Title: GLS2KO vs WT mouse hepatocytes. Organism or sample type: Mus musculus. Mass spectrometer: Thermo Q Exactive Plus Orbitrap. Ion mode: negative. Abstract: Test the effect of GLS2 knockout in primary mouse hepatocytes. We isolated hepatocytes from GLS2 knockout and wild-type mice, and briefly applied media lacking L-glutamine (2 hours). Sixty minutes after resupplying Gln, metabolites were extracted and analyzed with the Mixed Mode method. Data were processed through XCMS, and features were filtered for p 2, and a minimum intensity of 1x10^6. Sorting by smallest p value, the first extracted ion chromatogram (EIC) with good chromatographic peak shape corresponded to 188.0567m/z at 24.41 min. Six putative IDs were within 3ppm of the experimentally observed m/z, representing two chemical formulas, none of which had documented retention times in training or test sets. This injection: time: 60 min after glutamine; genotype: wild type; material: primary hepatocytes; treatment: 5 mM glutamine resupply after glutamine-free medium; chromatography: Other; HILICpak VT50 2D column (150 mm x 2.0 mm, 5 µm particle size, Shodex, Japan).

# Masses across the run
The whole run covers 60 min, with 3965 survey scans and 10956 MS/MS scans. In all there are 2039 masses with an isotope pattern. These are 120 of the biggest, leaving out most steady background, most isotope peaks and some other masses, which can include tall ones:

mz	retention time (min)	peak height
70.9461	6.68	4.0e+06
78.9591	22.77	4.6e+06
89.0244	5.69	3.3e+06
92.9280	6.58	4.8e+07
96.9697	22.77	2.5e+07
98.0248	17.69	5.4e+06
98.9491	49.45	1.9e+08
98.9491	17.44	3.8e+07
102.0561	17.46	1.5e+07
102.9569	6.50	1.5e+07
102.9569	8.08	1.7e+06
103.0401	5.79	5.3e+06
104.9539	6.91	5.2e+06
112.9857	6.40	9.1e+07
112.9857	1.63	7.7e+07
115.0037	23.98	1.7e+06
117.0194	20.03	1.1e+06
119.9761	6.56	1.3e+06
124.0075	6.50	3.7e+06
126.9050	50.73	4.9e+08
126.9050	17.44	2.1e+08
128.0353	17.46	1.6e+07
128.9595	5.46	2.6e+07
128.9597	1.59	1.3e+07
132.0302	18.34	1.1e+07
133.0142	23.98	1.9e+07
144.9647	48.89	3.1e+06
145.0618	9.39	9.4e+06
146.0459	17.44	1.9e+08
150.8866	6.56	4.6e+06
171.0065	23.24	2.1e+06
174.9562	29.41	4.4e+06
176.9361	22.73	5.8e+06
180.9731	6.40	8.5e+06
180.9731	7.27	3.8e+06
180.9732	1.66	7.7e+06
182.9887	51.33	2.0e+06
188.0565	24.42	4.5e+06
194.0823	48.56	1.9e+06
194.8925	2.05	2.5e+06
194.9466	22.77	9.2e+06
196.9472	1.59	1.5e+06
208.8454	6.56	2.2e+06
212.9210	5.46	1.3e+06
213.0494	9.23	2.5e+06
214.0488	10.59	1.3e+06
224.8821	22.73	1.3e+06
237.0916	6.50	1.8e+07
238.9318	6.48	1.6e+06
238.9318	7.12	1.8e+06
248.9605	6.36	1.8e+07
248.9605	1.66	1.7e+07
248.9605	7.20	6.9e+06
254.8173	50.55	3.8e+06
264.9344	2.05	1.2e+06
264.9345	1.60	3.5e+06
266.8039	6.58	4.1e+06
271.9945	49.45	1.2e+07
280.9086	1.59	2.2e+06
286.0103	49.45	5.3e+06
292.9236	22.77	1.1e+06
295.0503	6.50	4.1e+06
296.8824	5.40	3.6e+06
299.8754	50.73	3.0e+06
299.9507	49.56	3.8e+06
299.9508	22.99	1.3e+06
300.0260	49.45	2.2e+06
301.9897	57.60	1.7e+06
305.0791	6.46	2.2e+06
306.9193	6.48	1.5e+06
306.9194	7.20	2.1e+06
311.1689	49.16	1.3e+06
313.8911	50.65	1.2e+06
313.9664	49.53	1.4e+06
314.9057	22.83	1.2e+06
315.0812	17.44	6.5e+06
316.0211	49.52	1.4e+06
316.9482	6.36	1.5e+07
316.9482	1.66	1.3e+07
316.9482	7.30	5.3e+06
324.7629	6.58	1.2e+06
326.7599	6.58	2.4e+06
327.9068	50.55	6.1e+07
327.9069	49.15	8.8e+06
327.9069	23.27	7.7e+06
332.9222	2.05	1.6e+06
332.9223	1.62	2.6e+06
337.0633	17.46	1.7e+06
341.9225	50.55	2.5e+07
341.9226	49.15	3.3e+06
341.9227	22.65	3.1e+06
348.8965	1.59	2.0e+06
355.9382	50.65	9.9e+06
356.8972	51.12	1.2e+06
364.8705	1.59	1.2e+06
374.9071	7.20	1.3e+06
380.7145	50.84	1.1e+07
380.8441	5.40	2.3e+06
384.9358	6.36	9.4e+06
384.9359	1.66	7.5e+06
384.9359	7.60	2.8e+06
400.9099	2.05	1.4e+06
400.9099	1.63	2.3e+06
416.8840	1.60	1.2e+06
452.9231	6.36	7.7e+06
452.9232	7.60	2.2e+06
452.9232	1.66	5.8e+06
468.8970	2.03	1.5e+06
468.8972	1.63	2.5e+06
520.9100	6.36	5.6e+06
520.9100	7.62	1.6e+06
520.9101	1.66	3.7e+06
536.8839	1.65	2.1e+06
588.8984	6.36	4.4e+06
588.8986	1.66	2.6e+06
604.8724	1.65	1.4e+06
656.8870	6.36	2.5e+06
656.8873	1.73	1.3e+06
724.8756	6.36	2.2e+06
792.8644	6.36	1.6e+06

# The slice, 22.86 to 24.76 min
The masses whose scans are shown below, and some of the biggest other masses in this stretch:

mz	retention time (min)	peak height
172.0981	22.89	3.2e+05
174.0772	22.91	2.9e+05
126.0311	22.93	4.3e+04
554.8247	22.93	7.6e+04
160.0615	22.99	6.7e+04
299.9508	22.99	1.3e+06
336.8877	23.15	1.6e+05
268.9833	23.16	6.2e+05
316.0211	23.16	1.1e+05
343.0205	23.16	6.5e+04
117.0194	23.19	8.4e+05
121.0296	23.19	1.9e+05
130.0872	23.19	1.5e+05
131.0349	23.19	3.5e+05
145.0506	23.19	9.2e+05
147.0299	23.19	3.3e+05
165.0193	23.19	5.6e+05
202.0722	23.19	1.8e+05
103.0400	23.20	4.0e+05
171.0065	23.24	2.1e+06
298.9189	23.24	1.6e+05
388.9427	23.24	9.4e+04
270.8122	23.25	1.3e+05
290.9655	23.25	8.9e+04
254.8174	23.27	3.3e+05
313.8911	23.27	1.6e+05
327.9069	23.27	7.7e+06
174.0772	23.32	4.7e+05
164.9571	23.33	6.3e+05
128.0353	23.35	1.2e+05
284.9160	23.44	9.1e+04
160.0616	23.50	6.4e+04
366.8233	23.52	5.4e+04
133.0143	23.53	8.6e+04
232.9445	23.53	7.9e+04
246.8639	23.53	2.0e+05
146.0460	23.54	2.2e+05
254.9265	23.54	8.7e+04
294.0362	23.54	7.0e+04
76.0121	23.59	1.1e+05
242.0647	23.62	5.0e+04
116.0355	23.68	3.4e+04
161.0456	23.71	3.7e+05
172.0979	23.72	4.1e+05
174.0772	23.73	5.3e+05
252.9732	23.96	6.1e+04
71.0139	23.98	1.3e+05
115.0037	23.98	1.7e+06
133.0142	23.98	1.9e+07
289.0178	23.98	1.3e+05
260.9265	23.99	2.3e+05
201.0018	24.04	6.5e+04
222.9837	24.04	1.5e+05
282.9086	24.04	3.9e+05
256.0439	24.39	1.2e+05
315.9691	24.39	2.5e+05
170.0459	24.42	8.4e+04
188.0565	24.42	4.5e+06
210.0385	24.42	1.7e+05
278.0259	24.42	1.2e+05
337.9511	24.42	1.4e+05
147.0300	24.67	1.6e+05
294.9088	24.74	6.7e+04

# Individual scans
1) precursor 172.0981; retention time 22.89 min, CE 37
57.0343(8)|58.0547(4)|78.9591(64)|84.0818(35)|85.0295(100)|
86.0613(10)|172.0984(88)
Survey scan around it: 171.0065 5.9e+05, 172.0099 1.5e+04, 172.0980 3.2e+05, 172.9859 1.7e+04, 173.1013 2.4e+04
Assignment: Likely formula C8H15NO3 ([M-H]-, ion C8H14NO3-).
Candidates for C8H15NO3 [M-H]-, with the chance of each: CC(C)(C(=O)O)N1CCOCC1: 0.48; 4-morpholin-4-ylbutanoic acid, O=C(O)CCCN1CCOCC1: 0.08; 2-[(E)-butan-2-ylideneamino]oxy-2-methylpropanoic acid, CCC(C)=NOC(C)(C)C(=O)O: 0.03; not listed: 0.41
Peaks: 57.0343 = C3H5O-; 84.0818 = C5H10N-; 85.0295 = C4H5O2-; 86.0613 = C4H8NO-; 172.0984 = C8H14NO3- (precursor)

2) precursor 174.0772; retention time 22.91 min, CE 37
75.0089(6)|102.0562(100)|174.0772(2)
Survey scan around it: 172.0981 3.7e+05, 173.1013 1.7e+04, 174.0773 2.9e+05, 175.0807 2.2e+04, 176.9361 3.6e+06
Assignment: Likely formula C7H13NO4 ([M-H]-, ion C7H12NO4-).
Peaks: 75.0089 = C2H3O3-; 102.0562 = C4H8NO2-; 174.0772 = C7H12NO4- (precursor)

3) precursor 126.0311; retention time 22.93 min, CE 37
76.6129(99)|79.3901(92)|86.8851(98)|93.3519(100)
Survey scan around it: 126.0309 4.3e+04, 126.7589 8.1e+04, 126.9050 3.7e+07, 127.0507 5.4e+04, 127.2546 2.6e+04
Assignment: Ion formula probably C4H4N3O2-. Another ion of the same compound would help confirm this. Some main peaks are unassigned, so the spectrum may be mixed. The spectrum may be mixed.

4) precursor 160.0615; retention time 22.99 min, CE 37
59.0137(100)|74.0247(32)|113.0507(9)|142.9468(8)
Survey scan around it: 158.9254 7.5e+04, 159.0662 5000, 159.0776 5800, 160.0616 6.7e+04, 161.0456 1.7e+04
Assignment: Ion formula C6H10NO4-; adduct and structure open.
Peaks: 59.0137 = C2H3O2-; 74.0247 = C2H4NO2-

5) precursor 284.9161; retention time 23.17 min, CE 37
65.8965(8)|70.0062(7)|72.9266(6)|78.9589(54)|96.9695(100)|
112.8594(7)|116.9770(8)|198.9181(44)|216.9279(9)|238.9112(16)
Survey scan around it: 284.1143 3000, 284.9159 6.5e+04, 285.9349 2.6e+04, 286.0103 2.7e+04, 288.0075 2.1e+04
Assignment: Reads as inorganic or metal-containing ion.

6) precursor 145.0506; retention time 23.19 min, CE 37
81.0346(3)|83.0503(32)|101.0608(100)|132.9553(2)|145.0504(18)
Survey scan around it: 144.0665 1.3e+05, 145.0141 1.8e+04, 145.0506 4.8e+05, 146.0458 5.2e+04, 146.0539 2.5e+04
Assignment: Ion formula C6H9O4-; adduct and structure open.
Peaks: 83.0503 = C5H7O-; 101.0608 = C5H9O2-; 145.0504 = C6H9O4- (precursor)

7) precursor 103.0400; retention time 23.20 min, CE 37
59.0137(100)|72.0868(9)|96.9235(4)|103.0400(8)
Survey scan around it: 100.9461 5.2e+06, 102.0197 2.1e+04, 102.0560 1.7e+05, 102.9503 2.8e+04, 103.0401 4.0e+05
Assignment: Ion formula C4H7O3-; adduct and structure open.
Peaks: 59.0137 = C2H3O2-; 103.0400 = C4H7O3- (precursor)

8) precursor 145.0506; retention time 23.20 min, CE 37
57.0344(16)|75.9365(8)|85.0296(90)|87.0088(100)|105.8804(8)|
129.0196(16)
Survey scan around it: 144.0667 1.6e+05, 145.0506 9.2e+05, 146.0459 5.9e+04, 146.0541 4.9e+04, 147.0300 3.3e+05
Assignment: Ion formula C6H9O4-; adduct and structure open.
Peaks: 57.0344 = C3H5O-; 85.0296 = C4H5O2-; 87.0088 = C3H3O3-; 129.0196 = C5H5O4-

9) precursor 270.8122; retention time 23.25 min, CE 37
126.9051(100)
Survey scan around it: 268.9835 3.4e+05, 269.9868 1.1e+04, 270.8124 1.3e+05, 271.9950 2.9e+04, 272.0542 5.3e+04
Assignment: Reads as inorganic or metal-containing ion.

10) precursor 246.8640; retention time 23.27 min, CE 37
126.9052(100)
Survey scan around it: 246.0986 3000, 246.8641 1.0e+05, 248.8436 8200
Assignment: Reads as inorganic or metal-containing ion.

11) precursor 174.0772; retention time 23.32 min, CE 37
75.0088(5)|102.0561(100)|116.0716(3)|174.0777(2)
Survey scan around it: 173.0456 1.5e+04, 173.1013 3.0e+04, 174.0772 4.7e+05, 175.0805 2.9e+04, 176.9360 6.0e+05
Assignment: Likely formula C7H13NO4 ([M-H]-, ion C7H12NO4-).
Peaks: 75.0088 = C2H3O3-; 102.0561 = C4H8NO2-; 174.0777 = C7H12NO4- (precursor)

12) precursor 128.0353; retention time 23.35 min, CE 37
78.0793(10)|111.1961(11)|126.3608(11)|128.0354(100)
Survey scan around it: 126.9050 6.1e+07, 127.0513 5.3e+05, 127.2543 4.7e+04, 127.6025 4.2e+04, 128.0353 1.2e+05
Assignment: Ion formula probably C5H6NO3-. This scan alone may not settle the call.

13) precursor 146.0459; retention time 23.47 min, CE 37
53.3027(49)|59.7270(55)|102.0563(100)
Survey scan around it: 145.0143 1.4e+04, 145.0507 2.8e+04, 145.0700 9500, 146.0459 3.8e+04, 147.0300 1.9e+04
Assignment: Ion formula probably C5H8NO4-. Another ion of the same compound would help confirm this. Some main peaks are unassigned, so the spectrum may be mixed.

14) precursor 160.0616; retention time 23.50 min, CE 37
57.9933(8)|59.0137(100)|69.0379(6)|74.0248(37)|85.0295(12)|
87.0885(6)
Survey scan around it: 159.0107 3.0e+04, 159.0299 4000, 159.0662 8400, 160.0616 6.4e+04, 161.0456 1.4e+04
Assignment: Ion formula C6H10NO4-; adduct and structure open.
Peaks: 57.9933 = CNO2-; 59.0137 = C2H3O2-; 74.0248 = C2H4NO2-; 85.0295 = C4H5O2-

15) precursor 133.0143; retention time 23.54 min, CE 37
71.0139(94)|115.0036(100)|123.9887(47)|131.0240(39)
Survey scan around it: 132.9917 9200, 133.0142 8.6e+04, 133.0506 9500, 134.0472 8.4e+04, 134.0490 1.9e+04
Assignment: Ion formula C4H5O5-; adduct and structure open.
Peaks: 71.0139 = C3H3O2-; 115.0036 = C4H3O4-

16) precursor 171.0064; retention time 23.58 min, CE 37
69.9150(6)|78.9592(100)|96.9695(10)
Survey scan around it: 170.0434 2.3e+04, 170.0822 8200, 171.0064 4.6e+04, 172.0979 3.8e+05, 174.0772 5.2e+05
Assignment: Likely formula C3H9O6P ([M-H]-, ion C3H8O6P-).
Candidates for C3H9O6P [M-H]-, with the chance of each: 1,1-dihydroxypropan-2-yl dihydrogen phosphate, CC(OP(=O)(O)O)C(O)O: 0.28; Glycerol 3-phosphate, O=P(O)(O)OCC(O)CO: 0.16; Glycerol 2-phosphate, O=P(O)(O)OC(CO)CO: 0.10; not listed: 0.46
Peaks: 78.9592 = O3P-; 96.9695 = H2O4P-

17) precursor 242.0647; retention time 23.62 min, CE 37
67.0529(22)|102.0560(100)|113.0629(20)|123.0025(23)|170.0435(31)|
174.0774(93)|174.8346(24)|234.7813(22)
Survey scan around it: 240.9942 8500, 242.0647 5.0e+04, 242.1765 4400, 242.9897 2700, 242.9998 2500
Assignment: Likely formula C7H13NO4 ([M-H+HCOONa]-, ion C8H13NNaO6-). Another ion of the same compound would help confirm this.
Peaks: 102.0560 = C4H8NO2-; 170.0435 = C5H9NNaO4-; 174.0774 = C7H12NO4-

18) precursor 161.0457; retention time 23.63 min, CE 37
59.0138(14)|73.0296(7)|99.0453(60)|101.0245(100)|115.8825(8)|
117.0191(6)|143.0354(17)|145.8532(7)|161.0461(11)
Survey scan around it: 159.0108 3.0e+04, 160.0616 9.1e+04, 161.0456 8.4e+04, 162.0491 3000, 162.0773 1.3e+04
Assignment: Ion formula C6H9O5-; adduct and structure open.
Peaks: 59.0138 = C2H3O2-; 73.0296 = C3H5O2-; 99.0453 = C5H7O2-; 101.0245 = C4H5O3-; 117.0191 = C4H5O4-; 143.0354 = C6H7O4-; 161.0461 = C6H9O5- (precursor)

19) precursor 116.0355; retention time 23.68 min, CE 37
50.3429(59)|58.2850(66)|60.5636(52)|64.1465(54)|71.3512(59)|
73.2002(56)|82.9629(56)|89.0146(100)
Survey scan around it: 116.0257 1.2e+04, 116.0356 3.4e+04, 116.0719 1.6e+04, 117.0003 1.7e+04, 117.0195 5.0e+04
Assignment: Ion formula probably C4H6NO3-. Another ion of the same compound would help confirm this. Some main peaks are unassigned, so the spectrum may be mixed.

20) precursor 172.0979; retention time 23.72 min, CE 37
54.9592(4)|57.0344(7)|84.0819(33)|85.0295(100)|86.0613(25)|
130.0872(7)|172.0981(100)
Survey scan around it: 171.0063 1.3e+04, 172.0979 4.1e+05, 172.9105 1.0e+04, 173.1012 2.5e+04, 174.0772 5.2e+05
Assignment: Ion formula C8H14NO3-; adduct and structure open.
Peaks: 57.0344 = C3H5O-; 84.0819 = C5H10N-; 85.0295 = C4H5O2-; 86.0613 = C4H8NO-; 130.0872 = C6H12NO2-; 172.0981 = C8H14NO3- (precursor)

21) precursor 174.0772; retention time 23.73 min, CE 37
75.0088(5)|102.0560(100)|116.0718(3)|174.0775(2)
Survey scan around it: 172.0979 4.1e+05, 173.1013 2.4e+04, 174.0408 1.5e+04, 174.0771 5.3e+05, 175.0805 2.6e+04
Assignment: Likely formula C7H13NO4 ([M-H]-, ion C7H12NO4-).
Peaks: 75.0088 = C2H3O3-; 102.0560 = C4H8NO2-; 174.0775 = C7H12NO4- (precursor)

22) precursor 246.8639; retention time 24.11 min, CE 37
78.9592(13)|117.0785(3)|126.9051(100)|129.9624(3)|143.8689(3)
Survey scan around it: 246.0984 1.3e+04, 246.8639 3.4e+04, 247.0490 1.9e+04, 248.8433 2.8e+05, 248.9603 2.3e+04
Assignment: Reads as inorganic or metal-containing ion.

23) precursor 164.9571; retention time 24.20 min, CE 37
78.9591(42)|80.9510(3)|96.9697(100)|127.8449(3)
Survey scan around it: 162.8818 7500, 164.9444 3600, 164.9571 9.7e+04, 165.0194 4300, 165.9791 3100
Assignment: Reads as inorganic or metal-containing ion.

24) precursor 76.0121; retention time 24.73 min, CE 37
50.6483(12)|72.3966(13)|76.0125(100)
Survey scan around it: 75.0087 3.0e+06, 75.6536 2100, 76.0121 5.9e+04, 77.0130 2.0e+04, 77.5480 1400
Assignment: Ion formula C2H3O3-; adduct and structure open. What was isolated is the M+1 isotope of that ion.

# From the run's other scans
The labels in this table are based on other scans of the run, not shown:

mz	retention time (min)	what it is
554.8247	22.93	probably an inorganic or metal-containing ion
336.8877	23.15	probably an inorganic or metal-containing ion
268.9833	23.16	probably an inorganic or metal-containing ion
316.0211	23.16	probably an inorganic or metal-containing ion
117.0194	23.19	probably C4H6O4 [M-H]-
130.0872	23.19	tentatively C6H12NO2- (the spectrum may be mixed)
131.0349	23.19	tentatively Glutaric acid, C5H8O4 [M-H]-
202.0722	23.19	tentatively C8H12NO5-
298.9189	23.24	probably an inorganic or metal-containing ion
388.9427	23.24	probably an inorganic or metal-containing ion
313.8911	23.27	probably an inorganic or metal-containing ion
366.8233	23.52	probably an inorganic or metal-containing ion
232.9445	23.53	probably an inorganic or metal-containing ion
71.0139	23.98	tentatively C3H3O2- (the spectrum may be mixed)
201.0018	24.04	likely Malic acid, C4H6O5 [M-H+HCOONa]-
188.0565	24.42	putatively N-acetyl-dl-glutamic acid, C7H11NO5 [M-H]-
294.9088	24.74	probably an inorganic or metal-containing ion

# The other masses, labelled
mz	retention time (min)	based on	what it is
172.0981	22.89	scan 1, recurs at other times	probably C8H15NO3 [M-H]- (perhaps background, or a peak's tail)
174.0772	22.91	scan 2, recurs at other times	probably C7H13NO4 [M-H]- (perhaps background, or a peak's tail)
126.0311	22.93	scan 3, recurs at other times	tentatively C4H4N3O2- (the spectrum may be mixed) (perhaps background, or a peak's tail)
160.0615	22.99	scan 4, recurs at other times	C6H10NO4- (perhaps background, or a peak's tail)
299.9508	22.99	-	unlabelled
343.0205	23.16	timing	probably [2M-H]- of the molecule that gives 171.0065 (C3H9O6P)
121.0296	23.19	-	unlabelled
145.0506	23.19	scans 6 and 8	C6H9O4-
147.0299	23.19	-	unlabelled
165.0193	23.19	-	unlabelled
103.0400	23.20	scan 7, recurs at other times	C4H7O3- (perhaps background, or a peak's tail)
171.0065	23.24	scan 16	probably C3H9O6P [M-H]-
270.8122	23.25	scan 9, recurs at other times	probably an inorganic or metal-containing ion (perhaps background, or a peak's tail)
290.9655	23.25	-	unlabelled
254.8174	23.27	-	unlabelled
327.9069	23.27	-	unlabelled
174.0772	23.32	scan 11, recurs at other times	probably C7H13NO4 [M-H]- (perhaps background, or a peak's tail)
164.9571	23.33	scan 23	probably an inorganic or metal-containing ion
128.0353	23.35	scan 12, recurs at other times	tentatively C5H6NO3- (perhaps background, or a peak's tail)
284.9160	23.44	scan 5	probably an inorganic or metal-containing ion
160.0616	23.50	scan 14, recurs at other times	C6H10NO4- (perhaps background, or a peak's tail)
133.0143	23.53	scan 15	C4H5O5-
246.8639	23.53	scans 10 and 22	probably an inorganic or metal-containing ion
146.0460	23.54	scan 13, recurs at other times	tentatively C5H8NO4- (the spectrum may be mixed) (perhaps background, or a peak's tail)
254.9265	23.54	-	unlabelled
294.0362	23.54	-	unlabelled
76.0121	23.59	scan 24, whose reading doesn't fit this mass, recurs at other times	unlabelled (perhaps background, or a peak's tail)
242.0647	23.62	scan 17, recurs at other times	probably C7H13NO4 [M-H+HCOONa]- (perhaps background, or a peak's tail)
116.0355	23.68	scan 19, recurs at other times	tentatively C4H6NO3- (the spectrum may be mixed) (perhaps background, or a peak's tail)
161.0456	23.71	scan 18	C6H9O5-
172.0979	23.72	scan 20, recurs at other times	C8H14NO3- (perhaps background, or a peak's tail)
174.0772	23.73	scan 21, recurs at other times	probably C7H13NO4 [M-H]- (perhaps background, or a peak's tail)
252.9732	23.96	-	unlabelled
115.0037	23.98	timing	probably [M-H-H2O]- of the molecule that gives 201.0018 (likely Malic acid)
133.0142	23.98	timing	probably [M-H]- of the molecule that gives 201.0018 (likely Malic acid)
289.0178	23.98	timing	probably [2M+Na-2H]- of the molecule that gives 201.0018 (likely Malic acid)
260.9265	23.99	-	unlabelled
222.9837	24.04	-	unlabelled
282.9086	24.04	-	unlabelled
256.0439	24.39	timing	probably [M-H+HCOONa]- of the molecule that gives 188.0565 (putatively N-acetyl-dl-glutamic acid)
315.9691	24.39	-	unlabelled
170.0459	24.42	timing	probably [M-H-H2O]- of the molecule that gives 188.0565 (putatively N-acetyl-dl-glutamic acid)
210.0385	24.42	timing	probably [M+Na-2H]- of the molecule that gives 188.0565 (putatively N-acetyl-dl-glutamic acid)
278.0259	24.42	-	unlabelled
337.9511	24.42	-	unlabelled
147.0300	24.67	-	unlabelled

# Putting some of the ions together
- At 23.24 min, 2 masses probably come from one molecule, C3H9O6P: 171.0065 [M-H]- and 343.0205 [2M-H]-.
- At 24.04 min, 4 masses probably come from one molecule, likely Malic acid (C4H6O5): 201.0018 [M-H+HCOONa]-, 133.0142 [M-H]-, 115.0037 [M-H-H2O]- and 289.0178 [2M+Na-2H]-.
- At 24.42 min, 4 masses probably come from one molecule, putatively N-acetyl-dl-glutamic acid (C7H11NO5): 188.0565 [M-H]-, 210.0385 [M+Na-2H]-, 256.0439 [M-H+HCOONa]- and 170.0459 [M-H-H2O]-.